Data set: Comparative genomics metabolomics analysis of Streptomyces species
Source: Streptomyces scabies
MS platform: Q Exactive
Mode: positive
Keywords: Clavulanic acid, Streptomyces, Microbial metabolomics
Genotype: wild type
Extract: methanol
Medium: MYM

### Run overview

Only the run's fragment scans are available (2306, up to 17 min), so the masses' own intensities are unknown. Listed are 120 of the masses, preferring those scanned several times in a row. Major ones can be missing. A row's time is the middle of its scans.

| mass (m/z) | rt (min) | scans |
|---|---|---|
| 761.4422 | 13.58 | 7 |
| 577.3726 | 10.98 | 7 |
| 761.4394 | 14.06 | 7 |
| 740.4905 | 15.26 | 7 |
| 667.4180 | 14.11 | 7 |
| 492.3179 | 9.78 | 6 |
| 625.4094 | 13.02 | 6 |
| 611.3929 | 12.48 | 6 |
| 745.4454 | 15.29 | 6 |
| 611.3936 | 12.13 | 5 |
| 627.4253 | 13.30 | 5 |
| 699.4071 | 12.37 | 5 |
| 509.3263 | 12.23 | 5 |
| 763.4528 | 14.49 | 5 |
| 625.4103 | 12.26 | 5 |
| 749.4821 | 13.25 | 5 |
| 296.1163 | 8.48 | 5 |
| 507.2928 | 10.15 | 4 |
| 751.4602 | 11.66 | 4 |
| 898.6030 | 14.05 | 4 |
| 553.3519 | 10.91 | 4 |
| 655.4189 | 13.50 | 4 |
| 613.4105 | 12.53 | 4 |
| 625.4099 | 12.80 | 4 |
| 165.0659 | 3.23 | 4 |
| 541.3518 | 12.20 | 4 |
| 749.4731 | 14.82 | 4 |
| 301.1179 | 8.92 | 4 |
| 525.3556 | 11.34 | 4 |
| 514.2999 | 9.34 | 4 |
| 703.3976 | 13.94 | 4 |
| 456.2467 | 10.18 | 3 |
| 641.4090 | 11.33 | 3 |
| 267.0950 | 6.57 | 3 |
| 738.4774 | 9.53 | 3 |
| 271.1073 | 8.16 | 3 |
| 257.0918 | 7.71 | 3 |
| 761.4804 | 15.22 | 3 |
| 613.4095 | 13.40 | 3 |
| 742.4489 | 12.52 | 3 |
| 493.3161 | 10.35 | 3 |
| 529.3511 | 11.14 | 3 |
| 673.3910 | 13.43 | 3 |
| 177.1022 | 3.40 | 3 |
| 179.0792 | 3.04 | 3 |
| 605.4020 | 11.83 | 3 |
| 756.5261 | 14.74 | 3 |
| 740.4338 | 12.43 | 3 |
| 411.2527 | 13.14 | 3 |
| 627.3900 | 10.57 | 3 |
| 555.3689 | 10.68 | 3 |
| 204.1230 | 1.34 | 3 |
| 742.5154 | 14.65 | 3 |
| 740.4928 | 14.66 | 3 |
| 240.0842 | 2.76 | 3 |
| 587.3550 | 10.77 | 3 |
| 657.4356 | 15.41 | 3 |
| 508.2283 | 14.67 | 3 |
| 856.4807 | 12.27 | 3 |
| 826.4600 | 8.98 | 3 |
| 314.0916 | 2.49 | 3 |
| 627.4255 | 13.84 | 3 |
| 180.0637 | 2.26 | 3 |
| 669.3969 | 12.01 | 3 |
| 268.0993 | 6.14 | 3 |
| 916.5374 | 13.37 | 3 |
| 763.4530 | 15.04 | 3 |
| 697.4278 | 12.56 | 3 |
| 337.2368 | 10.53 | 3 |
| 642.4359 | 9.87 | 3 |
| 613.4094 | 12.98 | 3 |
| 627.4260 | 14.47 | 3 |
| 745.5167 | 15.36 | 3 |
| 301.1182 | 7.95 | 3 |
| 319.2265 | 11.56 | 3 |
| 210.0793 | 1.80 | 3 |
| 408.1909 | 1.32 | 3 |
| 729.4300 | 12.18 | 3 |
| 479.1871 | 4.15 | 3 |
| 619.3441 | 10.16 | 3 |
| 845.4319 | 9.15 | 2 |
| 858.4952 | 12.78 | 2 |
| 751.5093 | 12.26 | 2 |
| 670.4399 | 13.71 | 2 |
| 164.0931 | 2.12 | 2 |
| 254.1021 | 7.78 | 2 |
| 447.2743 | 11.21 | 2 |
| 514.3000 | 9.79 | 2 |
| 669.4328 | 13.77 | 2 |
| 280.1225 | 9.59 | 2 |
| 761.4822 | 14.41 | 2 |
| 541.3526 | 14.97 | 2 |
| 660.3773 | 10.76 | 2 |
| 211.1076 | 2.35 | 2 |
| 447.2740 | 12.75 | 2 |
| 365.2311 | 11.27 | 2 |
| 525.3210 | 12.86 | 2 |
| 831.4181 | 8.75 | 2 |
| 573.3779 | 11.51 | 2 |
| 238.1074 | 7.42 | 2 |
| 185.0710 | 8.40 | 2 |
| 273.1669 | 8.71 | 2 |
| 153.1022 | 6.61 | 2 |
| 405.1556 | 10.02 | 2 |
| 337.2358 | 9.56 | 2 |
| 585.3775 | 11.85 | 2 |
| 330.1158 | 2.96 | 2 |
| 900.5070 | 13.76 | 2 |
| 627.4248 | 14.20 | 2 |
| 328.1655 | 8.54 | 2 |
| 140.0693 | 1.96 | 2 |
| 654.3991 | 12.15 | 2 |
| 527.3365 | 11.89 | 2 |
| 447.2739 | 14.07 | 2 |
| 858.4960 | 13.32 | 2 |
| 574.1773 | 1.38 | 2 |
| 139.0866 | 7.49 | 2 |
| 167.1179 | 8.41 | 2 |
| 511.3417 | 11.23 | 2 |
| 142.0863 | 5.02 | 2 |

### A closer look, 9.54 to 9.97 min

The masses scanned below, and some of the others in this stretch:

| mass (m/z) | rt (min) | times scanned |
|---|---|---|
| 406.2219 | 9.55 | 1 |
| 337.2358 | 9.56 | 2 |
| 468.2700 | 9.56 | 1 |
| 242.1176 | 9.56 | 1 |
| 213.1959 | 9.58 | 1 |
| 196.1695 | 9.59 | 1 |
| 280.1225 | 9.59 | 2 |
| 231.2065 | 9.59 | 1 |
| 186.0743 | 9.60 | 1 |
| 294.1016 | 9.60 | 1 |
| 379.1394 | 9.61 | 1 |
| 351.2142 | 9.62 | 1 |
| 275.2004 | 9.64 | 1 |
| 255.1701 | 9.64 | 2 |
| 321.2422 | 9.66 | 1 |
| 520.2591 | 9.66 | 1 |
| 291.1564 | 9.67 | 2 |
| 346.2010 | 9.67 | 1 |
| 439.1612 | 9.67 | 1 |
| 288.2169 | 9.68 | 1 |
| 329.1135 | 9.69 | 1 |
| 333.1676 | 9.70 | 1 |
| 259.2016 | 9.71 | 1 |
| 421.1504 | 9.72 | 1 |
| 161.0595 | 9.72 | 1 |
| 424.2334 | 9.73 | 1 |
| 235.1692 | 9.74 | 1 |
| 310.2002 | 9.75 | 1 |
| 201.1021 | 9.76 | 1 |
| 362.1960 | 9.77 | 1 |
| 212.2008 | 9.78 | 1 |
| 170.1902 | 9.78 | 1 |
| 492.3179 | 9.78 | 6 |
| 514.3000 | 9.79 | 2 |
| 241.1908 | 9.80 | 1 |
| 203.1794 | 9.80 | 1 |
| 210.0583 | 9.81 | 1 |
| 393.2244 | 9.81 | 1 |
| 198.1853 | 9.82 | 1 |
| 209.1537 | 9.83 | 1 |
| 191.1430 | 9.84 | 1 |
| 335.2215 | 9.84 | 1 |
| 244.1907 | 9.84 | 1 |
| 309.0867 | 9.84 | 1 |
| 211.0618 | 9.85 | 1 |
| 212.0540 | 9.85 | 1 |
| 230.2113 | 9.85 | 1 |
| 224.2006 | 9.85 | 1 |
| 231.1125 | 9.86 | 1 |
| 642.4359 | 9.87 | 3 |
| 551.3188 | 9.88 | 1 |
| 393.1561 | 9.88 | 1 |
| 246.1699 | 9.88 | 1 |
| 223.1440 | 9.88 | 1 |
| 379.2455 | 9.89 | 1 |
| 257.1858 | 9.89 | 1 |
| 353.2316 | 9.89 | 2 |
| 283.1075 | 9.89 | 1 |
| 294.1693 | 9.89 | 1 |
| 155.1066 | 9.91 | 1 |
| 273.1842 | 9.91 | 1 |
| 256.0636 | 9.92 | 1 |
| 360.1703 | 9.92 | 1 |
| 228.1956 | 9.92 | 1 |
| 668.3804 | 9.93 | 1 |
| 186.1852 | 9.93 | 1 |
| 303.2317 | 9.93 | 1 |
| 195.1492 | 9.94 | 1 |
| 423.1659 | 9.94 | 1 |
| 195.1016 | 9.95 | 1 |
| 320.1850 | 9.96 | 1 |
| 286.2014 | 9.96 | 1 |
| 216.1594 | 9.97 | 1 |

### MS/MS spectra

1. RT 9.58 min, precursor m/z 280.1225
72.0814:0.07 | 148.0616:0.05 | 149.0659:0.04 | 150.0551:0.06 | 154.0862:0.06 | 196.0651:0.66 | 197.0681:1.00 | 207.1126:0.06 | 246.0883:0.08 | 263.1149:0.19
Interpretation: Low-mass fragments fit 148.0616 C6H6N5+. Formula: undetermined. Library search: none.

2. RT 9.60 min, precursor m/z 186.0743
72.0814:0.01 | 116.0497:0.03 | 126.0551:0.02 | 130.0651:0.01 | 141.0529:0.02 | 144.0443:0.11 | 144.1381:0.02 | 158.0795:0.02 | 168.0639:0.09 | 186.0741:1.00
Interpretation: Losses from the precursor: H2O to 168.0639, CO to 158.0795, CH3NO to 141.0529. Low-mass fragments fit 126.0551 C6H8NO2+. Formula: undetermined. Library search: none.

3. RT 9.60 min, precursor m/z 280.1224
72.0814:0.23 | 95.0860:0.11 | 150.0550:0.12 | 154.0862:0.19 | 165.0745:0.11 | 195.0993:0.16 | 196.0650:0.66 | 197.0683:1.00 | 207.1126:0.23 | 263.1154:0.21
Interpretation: Best ion formula, uncertain: C12H18N5OS+. This spectrum alone may not be enough to confirm it.

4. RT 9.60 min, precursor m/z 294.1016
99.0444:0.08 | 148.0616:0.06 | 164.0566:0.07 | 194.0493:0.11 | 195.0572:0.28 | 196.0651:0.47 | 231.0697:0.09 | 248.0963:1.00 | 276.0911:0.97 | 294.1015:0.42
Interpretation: Ion C12H16N5O2S+, likely [M+H]+ of C12H15N5O2S; structure open.
Structure candidates for C12H15N5O2S [M+H]+, most likely first: CSc1nc(NCC=C(C)C(=O)O)c2ncn(C)c2n1 (in silico), p=0.15; something else, p=0.85
Fragment ions: 294.1015 precursor; 276.0911 C12H14N5OS+; 248.0963 C11H14N5S+; 231.0697 C11H11N4S+; 196.0651 C7H10N5S+; 195.0572 C7H9N5S+•; 194.0493 C7H8N5S+; 164.0566 C6H6N5O+; 148.0616 C6H6N5+; 99.0444 C5H7O2+

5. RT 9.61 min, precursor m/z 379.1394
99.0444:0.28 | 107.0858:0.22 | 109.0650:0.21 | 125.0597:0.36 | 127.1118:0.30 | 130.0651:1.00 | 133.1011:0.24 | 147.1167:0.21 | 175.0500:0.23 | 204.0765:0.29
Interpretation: Likely Des-n-methylthaxtomin c, O=C1NC(Cc2c[nH]c3cccc([N+](=O)[O-])c23)C(=O)NC1Cc1ccccc1 or a close isomer (C20H18N4O4, [M+H]+). This scan alone may not settle the call.
Fragment ions: 204.0765 C10H10N3O2+; 175.0500 C9H7N2O2+; 133.1011 C10H13+; 130.0651 C9H8N+; 125.0597 C7H9O2+; 109.0650 C7H9O+; 107.0858 C8H11+; 99.0444 C5H7O2+

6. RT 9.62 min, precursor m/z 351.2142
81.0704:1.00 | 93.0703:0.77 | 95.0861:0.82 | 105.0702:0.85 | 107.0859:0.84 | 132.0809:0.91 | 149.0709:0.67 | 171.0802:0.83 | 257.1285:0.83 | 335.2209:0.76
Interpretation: Low-mass fragments fit 149.0709 C8H9N2O+, 132.0809 C9H10N+, 107.0859 C8H11+, 105.0702 C8H9+, 95.0861 C7H11+, 93.0703 C7H9+, 81.0704 C6H9+. Ranked ion formulas (unconfirmed): C16H27N6O3+, score 0.08. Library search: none.

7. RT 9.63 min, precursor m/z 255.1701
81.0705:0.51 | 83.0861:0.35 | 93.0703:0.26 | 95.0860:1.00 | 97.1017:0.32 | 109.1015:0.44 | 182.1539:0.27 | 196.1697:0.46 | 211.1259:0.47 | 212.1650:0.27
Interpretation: Losses from the precursor: HNCO to 212.1650. Low-mass fragments fit 109.1015 C8H13+, 97.1017 C7H13+, 95.0860 C7H11+, 93.0703 C7H9+, 83.0861 C6H11+, 81.0705 C6H9+. Formula: undetermined. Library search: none.

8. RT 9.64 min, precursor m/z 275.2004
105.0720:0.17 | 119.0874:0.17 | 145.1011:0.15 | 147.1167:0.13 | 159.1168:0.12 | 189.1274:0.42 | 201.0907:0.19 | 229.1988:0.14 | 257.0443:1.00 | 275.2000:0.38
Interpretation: Best ion formula, uncertain: C18H27O2+. Some main peaks are unassigned, so the spectrum may be mixed.

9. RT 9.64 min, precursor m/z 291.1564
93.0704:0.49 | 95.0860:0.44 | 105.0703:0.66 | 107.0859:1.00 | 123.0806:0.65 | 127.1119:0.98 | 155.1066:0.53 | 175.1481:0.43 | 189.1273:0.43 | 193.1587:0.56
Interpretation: Low-mass fragments fit 155.1066 C9H15O2+, 127.1119 C8H15O+, 123.0806 C8H11O+, 107.0859 C8H11+, 105.0703 C8H9+, 95.0860 C7H11+, 93.0704 C7H9+. Formula: undetermined. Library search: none.

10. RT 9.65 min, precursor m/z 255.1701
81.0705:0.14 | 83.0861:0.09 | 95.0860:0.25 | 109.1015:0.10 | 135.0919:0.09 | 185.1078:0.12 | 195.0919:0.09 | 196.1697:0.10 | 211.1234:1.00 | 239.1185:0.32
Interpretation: Low-mass fragments fit 135.0919 C8H11N2+, 109.1015 C8H13+, 95.0860 C7H11+, 83.0861 C6H11+. Formula: undetermined. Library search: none.

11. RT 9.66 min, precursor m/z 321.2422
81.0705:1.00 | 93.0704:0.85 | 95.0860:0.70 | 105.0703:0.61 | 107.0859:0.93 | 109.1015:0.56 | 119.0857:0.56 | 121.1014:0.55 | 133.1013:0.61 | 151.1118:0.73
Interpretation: Ion C20H33O3+, likely [M+H]+ of C20H32O3; structure open.
Fragment ions: 151.1118 C10H15O+; 133.1013 C10H13+; 121.1014 C9H13+; 119.0857 C9H11+; 109.1015 C8H13+; 107.0859 C8H11+; 105.0703 C8H9+; 95.0860 C7H11+; 93.0704 C7H9+; 81.0705 C6H9+

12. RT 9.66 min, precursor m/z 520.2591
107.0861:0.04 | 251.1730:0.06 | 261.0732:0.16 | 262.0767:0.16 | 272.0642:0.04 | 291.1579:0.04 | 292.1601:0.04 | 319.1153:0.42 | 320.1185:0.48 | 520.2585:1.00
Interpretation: Low-mass fragments fit 107.0861 C8H11+. Formula: undetermined. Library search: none.

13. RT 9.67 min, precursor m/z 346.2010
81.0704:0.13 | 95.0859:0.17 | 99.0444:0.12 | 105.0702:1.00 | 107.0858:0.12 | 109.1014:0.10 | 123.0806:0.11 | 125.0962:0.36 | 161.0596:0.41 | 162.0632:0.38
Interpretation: Best ion formula, uncertain: C20H28NO4+.
Fragment ions: 161.0596 C10H9O2+; 125.0962 C8H13O+; 123.0806 C8H11O+; 109.1014 C8H13+; 107.0858 C8H11+; 105.0702 C8H9+; 99.0444 C5H7O2+; 95.0859 C7H11+; 81.0704 C6H9+

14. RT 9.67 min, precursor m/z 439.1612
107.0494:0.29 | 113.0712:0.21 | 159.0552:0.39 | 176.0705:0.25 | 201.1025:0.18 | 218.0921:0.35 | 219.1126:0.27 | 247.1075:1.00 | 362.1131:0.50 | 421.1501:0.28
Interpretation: [M+H]+ of C22H22N4O6; a weak lead is O-thaxtomin A, CN1C(=O)C(O)(Cc2ccccc2O)N(C)C(=O)C1Cc1c[nH]c2cccc([N+](=O)[O-])c12 or something close to it. Likely class: Carboxylic acids and derivatives.
Fragment ions: 421.1501 C22H21N4O5+; 362.1131 C20H16N3O4+; 247.1075 C13H15N2O3+; 219.1126 C12H15N2O2+; 218.0921 C11H12N3O2+; 201.1025 C12H13N2O+; 176.0705 C10H10NO2+; 159.0552 C9H7N2O+; 113.0712 C5H9N2O+; 107.0494 C7H7O+

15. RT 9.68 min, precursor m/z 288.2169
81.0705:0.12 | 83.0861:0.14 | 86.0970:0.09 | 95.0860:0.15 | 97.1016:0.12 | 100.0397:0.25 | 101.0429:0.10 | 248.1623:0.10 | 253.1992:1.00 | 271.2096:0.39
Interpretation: Best ion formula, uncertain: C15H30NO4+. Some main peaks are unassigned, so the spectrum may be mixed.

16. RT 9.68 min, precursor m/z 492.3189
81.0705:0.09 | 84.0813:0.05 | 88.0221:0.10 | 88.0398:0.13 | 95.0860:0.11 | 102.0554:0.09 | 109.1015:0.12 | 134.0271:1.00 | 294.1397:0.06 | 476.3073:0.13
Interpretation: Low-mass fragments fit 109.1015 C8H13+, 102.0554 C4H8NO2+, 95.0860 C7H11+, 88.0398 C3H6NO2+, 84.0813 C5H10N+, 81.0705 C6H9+. Formula: undetermined. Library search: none.

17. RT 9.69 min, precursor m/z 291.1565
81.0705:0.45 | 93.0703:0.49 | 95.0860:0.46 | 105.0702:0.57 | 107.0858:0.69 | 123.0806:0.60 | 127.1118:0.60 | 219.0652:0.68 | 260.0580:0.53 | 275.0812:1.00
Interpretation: Ion C15H24NaO4+, likely [M+Na]+ of C15H24O4; structure open. This scan alone may not settle the call.
Fragment ions: 127.1118 C8H15O+; 123.0806 C8H11O+; 107.0858 C8H11+; 105.0702 C8H9+; 95.0860 C7H11+; 93.0703 C7H9+; 81.0705 C6H9+

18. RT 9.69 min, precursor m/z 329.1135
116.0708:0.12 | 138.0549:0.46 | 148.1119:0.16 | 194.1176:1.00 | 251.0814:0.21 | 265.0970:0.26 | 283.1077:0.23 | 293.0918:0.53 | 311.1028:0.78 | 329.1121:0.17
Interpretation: Ion C17H17N2O5+, likely [M+H]+ of C17H16N2O5; structure open.
Fragment ions: 329.1121 precursor; 311.1028 C17H15N2O4+; 293.0918 C17H13N2O3+; 283.1077 C16H15N2O3+; 265.0970 C16H13N2O2+; 251.0814 C15H11N2O2+; 138.0549 C7H8NO2+; 116.0708 C5H10NO2+

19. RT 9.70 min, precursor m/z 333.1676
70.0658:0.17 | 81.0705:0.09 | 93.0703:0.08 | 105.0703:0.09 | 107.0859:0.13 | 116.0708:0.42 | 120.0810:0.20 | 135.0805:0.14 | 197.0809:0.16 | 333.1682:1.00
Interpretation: Low-mass fragments fit 135.0805 C9H11O+, 120.0810 C8H10N+, 116.0708 C5H10NO2+, 107.0859 C8H11+, 105.0703 C8H9+, 93.0703 C7H9+, 81.0705 C6H9+. Commonly read as 120.0810 (phenylalanine immonium), though other structures fit. Formula: undetermined. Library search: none.

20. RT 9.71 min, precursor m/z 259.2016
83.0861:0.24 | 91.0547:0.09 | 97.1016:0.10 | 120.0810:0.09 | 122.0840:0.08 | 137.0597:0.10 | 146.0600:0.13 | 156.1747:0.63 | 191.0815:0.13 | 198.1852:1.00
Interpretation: Ion C13H27N2O3+, likely [M+H]+ of C13H26N2O3; structure open.
Fragment ions: 198.1852 C12H24NO+; 156.1747 C10H22N+; 137.0597 C8H9O2+; 120.0810 C8H10N+; 97.1016 C7H13+; 91.0547 C7H7+; 83.0861 C6H11+

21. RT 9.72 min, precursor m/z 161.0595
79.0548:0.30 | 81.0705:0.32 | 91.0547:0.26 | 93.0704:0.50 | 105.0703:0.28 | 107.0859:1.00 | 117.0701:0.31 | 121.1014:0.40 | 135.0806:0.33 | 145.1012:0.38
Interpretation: Ion formula C10H9O2+; adduct and structure open. Some main peaks are unassigned, so the spectrum may be mixed.

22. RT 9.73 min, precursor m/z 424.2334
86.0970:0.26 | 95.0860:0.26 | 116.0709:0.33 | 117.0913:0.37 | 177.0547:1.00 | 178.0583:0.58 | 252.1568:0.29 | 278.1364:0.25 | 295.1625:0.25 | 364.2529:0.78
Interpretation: Low-mass fragments fit 117.0913 C6H13O2+, 116.0709 C5H10NO2+, 95.0860 C7H11+, 86.0970 C5H12N+. Commonly read as 86.0970 (leucine or isoleucine immonium), though other structures fit. Formula: undetermined. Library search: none.

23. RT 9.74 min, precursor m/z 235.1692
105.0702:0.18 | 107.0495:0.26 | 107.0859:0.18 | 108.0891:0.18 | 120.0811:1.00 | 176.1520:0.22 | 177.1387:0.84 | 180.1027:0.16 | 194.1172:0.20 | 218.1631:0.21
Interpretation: Low-mass fragments fit 107.0859 C8H11+, 107.0495 C7H7O+, 105.0702 C8H9+. Formula: undetermined. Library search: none.

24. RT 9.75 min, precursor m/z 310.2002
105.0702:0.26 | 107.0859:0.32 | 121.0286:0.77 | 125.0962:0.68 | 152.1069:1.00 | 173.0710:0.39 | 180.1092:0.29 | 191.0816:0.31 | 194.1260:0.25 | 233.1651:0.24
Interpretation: Best ion formula, uncertain: C17H28NO4+.
Fragment ions: 152.1069 C9H14NO+; 125.0962 C8H13O+; 121.0286 C7H5O2+; 107.0859 C8H11+; 105.0702 C8H9+

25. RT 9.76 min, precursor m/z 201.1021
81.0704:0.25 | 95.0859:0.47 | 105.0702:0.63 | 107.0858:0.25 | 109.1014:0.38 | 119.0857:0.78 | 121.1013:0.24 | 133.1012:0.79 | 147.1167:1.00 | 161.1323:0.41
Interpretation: Best ion formula, uncertain: C12H13N2O+. This ion alone may not settle the call.
Fragment ions: 133.1012 C10H13+; 119.0857 C9H11+; 107.0858 C8H11+; 105.0702 C8H9+; 81.0704 C6H9+

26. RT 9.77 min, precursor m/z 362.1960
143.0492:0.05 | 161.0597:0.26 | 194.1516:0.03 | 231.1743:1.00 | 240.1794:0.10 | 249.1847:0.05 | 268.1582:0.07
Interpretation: Best ion formula, uncertain: C20H28NO5+. This ion alone may not settle the call.
Fragment ions: 249.1847 C16H25O2+; 231.1743 C16H23O+; 161.0597 C10H9O2+; 143.0492 C10H7O+

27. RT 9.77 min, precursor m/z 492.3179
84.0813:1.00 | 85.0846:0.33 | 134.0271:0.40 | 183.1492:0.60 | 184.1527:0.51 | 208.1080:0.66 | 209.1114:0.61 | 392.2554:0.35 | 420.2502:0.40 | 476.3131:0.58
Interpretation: Low-mass fragments fit 84.0813 C5H10N+. Commonly read as 84.0813 (lysine or pipecolate immonium), though other structures fit. Formula: undetermined. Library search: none.

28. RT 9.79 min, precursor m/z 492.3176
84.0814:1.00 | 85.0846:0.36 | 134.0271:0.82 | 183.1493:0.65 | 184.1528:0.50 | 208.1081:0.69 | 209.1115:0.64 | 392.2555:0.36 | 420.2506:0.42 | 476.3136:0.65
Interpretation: Low-mass fragments fit 84.0814 C5H10N+. Commonly read as 84.0814 (lysine or pipecolate immonium), though other structures fit. Formula: undetermined. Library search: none.

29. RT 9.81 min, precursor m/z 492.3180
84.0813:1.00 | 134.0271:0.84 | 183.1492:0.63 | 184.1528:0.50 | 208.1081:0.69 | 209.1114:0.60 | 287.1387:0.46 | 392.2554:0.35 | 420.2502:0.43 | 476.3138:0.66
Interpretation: Low-mass fragments fit 84.0813 C5H10N+. Commonly read as 84.0813 (lysine or pipecolate immonium), though other structures fit. Formula: undetermined. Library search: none.

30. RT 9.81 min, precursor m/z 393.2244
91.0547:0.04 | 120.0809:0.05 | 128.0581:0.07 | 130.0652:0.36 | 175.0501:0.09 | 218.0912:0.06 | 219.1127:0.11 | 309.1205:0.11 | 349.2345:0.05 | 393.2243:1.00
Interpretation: Losses from the precursor: CO2 to 349.2345. Low-mass fragments fit 130.0652 C9H8N+, 120.0809 C8H10N+, 91.0547 C7H7+. Commonly read as 130.0652 (indole methylene), though other structures fit. Formula: undetermined. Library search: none.

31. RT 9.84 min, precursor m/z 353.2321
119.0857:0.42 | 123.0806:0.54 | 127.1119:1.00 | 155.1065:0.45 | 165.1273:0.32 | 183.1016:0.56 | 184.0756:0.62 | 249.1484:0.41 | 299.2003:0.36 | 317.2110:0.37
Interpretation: Losses from the precursor: 2 H2O to 317.2110, 3 H2O to 299.2003. Low-mass fragments fit 165.1273 C11H17O+, 155.1065 C9H15O2+, 127.1119 C8H15O+, 123.0806 C8H11O+, 119.0857 C9H11+. Formula: undetermined. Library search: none.

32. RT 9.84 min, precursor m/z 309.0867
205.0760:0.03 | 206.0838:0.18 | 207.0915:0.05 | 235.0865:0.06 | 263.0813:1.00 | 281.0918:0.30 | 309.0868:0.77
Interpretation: [M+H]+ of C17H12N2O4, probably Flazin, O=C(O)c1cc2c([nH]c3ccccc32)c(-c2ccc(CO)o2)n1. Likely class: Harmala alkaloids.
Structure candidates for C17H12N2O4 [M+H]+, most likely first: Flazin, O=C(O)c1cc2c([nH]c3ccccc32)c(-c2ccc(CO)o2)n1, p=0.81; something else, p=0.19
Fragment ions: 309.0868 precursor; 281.0918 C16H13N2O3+; 263.0813 C16H11N2O2+; 235.0865 C15H11N2O+; 207.0915 C14H11N2+; 206.0838 C14H10N2+•

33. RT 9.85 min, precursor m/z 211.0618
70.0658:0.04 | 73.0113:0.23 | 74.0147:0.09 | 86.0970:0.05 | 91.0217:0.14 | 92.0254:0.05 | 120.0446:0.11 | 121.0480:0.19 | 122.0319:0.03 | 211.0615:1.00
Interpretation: Ion C10H12NO2S+, likely [M+H]+ of C10H11NO2S; structure open. Likely class: Phenols. What was isolated is the M+1 isotope of that ion.

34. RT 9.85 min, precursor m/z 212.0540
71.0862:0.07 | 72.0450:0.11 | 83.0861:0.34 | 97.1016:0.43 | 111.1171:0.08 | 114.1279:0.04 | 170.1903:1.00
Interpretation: Formula: undetermined. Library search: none.

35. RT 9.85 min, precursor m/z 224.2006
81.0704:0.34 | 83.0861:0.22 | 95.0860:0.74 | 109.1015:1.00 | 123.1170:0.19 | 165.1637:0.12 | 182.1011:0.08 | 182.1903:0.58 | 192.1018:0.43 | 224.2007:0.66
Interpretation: Ion C14H26NO+, likely [M+H]+ of C14H25NO; structure open.
Fragment ions: 224.2007 precursor; 182.1903 C12H24N+; 165.1637 C12H21+; 123.1170 C9H15+; 109.1015 C8H13+; 95.0860 C7H11+; 83.0861 C6H11+; 81.0704 C6H9+

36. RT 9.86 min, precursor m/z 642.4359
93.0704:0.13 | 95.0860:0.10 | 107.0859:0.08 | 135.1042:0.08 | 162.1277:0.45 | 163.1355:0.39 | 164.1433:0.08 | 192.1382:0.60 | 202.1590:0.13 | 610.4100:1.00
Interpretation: Losses from the precursor: CH4O to 610.4100. Ranked ion formulas (unconfirmed): C38H60NO7+, score 0.75. The first would be C38H59NO7 as [M+H]+. Assuming C38H60NO7+: assigned ions: 610.4100 C37H56NO6+, 202.1590 C14H20N+, 192.1382 C12H18NO+, 164.1433 C11H18N+, 162.1277 C11H16N+, 107.0859 C8H11+, 95.0860 C7H11+, 93.0704 C7H9+. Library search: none.

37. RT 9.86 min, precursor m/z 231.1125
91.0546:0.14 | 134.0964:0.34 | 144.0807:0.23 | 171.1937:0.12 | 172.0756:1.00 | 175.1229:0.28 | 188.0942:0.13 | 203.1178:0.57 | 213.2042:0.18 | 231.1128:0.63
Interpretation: Ion C13H15N2O2+, likely [M+H]+ of C13H14N2O2; structure open.
Structure candidates for C13H14N2O2 [M+H]+, most likely first: Streptodiketopiperazine B, C=C1NC(=O)C(Cc2ccccc2)N(C)C1=O, p=0.39; 3-benzylidene-1,4-dimethylpiperazine-2,5-dione, CN1CC(=O)N(C)C(=Cc2ccccc2)C1=O, p=0.09; something else, p=0.52
Fragment ions: 231.1128 precursor; 203.1178 C12H15N2O+; 188.0942 C11H12N2O+•; 175.1229 C11H15N2+; 172.0756 C11H10NO+; 144.0807 C10H10N+; 134.0964 C9H12N+; 91.0546 C7H7+

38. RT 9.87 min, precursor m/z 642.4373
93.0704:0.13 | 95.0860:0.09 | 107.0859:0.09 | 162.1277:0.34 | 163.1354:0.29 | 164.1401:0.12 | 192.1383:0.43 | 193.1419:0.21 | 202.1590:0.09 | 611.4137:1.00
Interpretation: Low-mass fragments fit 162.1277 C11H16N+, 107.0859 C8H11+, 95.0860 C7H11+, 93.0704 C7H9+. Formula: undetermined. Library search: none.

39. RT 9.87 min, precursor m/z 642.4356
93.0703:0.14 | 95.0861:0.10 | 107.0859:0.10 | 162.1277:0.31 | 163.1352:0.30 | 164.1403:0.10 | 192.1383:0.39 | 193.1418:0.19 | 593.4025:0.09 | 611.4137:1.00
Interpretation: Low-mass fragments fit 162.1277 C11H16N+, 107.0859 C8H11+, 95.0861 C7H11+, 93.0703 C7H9+. Formula: undetermined. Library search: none.

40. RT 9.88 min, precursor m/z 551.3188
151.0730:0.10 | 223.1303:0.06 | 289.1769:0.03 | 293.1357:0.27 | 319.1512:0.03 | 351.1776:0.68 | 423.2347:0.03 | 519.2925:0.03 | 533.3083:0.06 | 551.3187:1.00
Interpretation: Ion C28H48NaO9+, likely [M+Na]+ of C28H48O9; structure open.
Fragment ions: 551.3187 precursor; 533.3083 C28H46NaO8+; 519.2925 C27H44NaO8+; 423.2347 C21H36NaO7+; 351.1776 C17H28NaO6+; 319.1512 C16H24NaO5+; 293.1357 C14H22NaO5+; 289.1769 C16H26NaO3+; 223.1303 C11H20NaO3+; 151.0730 C7H12NaO2+

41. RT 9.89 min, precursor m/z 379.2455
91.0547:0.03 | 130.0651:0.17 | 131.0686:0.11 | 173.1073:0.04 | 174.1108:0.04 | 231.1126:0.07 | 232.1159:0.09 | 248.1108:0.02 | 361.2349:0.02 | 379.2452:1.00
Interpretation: Losses from the precursor: H2O to 361.2349. Low-mass fragments fit 173.1073 C11H13N2+, 130.0651 C9H8N+, 91.0547 C7H7+. Commonly read as 130.0651 (indole methylene), 91.0547 (benzyl or tropylium), though other structures fit. Formula: undetermined. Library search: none.

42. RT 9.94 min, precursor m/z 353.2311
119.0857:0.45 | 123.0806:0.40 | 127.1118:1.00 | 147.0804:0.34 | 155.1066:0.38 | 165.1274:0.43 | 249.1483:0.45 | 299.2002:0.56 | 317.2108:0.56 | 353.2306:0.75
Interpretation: Losses from the precursor: 2 H2O to 317.2108, 3 H2O to 299.2002. Ranked ion formulas (unconfirmed): C20H33O5+, score 0.86. Assuming C20H33O5+: assigned product ions: 317.2108 C20H29O3+, 299.2002 C20H27O2+, 249.1483 C15H21O3+, 165.1274 C11H17O+, 155.1066 C9H15O2+, 147.0804 C10H11O+, 127.1118 C8H15O+, 123.0806 C8H11O+, 119.0857 C9H11+. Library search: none. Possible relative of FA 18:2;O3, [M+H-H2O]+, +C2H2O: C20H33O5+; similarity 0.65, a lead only.

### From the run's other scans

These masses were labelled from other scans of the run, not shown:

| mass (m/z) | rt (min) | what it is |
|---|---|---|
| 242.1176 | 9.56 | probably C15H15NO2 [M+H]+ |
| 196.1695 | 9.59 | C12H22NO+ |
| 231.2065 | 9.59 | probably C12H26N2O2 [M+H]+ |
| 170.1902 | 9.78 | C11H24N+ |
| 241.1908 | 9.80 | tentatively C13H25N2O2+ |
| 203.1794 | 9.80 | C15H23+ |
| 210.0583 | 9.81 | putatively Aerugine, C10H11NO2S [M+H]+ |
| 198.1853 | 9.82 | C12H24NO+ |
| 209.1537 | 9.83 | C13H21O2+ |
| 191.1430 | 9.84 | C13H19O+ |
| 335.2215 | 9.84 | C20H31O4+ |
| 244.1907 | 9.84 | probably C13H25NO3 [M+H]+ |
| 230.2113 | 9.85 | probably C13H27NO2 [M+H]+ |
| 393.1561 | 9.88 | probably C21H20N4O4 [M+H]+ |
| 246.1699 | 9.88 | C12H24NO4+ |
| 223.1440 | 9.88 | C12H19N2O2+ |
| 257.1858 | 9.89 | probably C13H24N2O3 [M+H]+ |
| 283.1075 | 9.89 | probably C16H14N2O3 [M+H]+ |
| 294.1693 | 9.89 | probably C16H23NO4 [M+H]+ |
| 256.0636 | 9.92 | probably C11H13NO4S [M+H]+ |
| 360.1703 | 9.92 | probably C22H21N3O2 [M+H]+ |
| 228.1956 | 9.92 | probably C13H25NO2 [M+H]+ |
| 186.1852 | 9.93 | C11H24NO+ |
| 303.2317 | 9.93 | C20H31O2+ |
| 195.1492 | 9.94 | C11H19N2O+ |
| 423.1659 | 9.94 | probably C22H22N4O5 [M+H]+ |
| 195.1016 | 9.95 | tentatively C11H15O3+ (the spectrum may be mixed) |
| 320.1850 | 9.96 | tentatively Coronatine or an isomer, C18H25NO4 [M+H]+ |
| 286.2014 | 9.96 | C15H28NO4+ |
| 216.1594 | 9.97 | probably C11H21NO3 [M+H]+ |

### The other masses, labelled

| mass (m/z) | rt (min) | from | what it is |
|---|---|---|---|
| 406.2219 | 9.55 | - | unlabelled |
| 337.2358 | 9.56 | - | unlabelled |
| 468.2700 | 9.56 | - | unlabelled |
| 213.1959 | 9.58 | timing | probably [M+H-H2O]+ of the molecule that gives 231.2065 (C12H26N2O2) |
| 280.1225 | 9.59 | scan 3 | tentatively C12H18N5OS+ |
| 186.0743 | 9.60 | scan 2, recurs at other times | unlabelled (perhaps background, or a peak's tail) |
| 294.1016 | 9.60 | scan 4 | probably C12H15N5O2S [M+H]+ |
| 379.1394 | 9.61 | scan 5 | likely Des-n-methylthaxtomin c or an isomer, C20H18N4O4 [M+H]+ |
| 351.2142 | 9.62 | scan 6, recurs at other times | unlabelled (perhaps background, or a peak's tail) |
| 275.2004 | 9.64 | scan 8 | tentatively C18H27O2+ (the spectrum may be mixed) |
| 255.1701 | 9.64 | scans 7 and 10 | unlabelled |
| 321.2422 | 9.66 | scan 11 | probably C20H32O3 [M+H]+ |
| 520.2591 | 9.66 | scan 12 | unlabelled |
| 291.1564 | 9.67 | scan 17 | probably C15H24O4 [M+Na]+ |
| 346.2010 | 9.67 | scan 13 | tentatively C20H28NO4+ |
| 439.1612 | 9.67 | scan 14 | tentatively O-thaxtomin A or an isomer, C22H22N4O6 [M+H]+ |
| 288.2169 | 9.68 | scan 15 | tentatively C15H30NO4+ (the spectrum may be mixed) |
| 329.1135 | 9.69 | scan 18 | probably C17H16N2O5 [M+H]+ |
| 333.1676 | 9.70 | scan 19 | unlabelled |
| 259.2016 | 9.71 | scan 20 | probably C13H26N2O3 [M+H]+ |
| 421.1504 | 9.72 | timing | probably [M+H-H2O]+ of the molecule that gives 439.1612 (tentatively O-thaxtomin A or an isomer) |
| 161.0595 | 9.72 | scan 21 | probably C10H9O2+ (the spectrum may be mixed) |
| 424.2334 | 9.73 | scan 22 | unlabelled |
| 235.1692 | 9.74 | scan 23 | unlabelled |
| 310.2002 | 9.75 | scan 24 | tentatively C17H28NO4+ |
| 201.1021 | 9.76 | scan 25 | tentatively C12H13N2O+ |
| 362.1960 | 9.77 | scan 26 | tentatively C20H28NO5+ |
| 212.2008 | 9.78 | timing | probably [M+H-H2O]+ of the molecule that gives 230.2113 (C13H27NO2) |
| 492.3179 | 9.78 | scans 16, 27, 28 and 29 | unlabelled |
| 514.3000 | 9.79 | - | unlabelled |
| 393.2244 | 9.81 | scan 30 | unlabelled |
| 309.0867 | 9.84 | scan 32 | likely Flazin, C17H12N2O4 [M+H]+ |
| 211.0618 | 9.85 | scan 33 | perhaps an isotope peak of C10H12NO2S+ |
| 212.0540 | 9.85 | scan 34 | unlabelled |
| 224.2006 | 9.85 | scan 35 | probably C14H25NO [M+H]+ |
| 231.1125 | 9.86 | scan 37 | probably C13H14N2O2 [M+H]+ |
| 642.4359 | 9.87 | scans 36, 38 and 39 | unlabelled |
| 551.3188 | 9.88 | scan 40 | probably C28H48O9 [M+Na]+ |
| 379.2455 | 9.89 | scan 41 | unlabelled |
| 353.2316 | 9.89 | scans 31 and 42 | unlabelled |
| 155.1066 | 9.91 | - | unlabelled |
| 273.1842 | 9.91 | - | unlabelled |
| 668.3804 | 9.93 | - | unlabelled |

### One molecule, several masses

- At 9.59 min, 2 masses probably come from one molecule, C12H26N2O2: 231.2065 [M+H]+ and 213.1959 [M+H-H2O]+.
- At 9.67 min, 2 masses probably come from one molecule, tentatively O-thaxtomin A or an isomer (C22H22N4O6): 439.1612 [M+H]+ and 421.1504 [M+H-H2O]+.
- At 9.85 min, 2 masses probably come from one molecule, C13H27NO2: 230.2113 [M+H]+ and 212.2008 [M+H-H2O]+.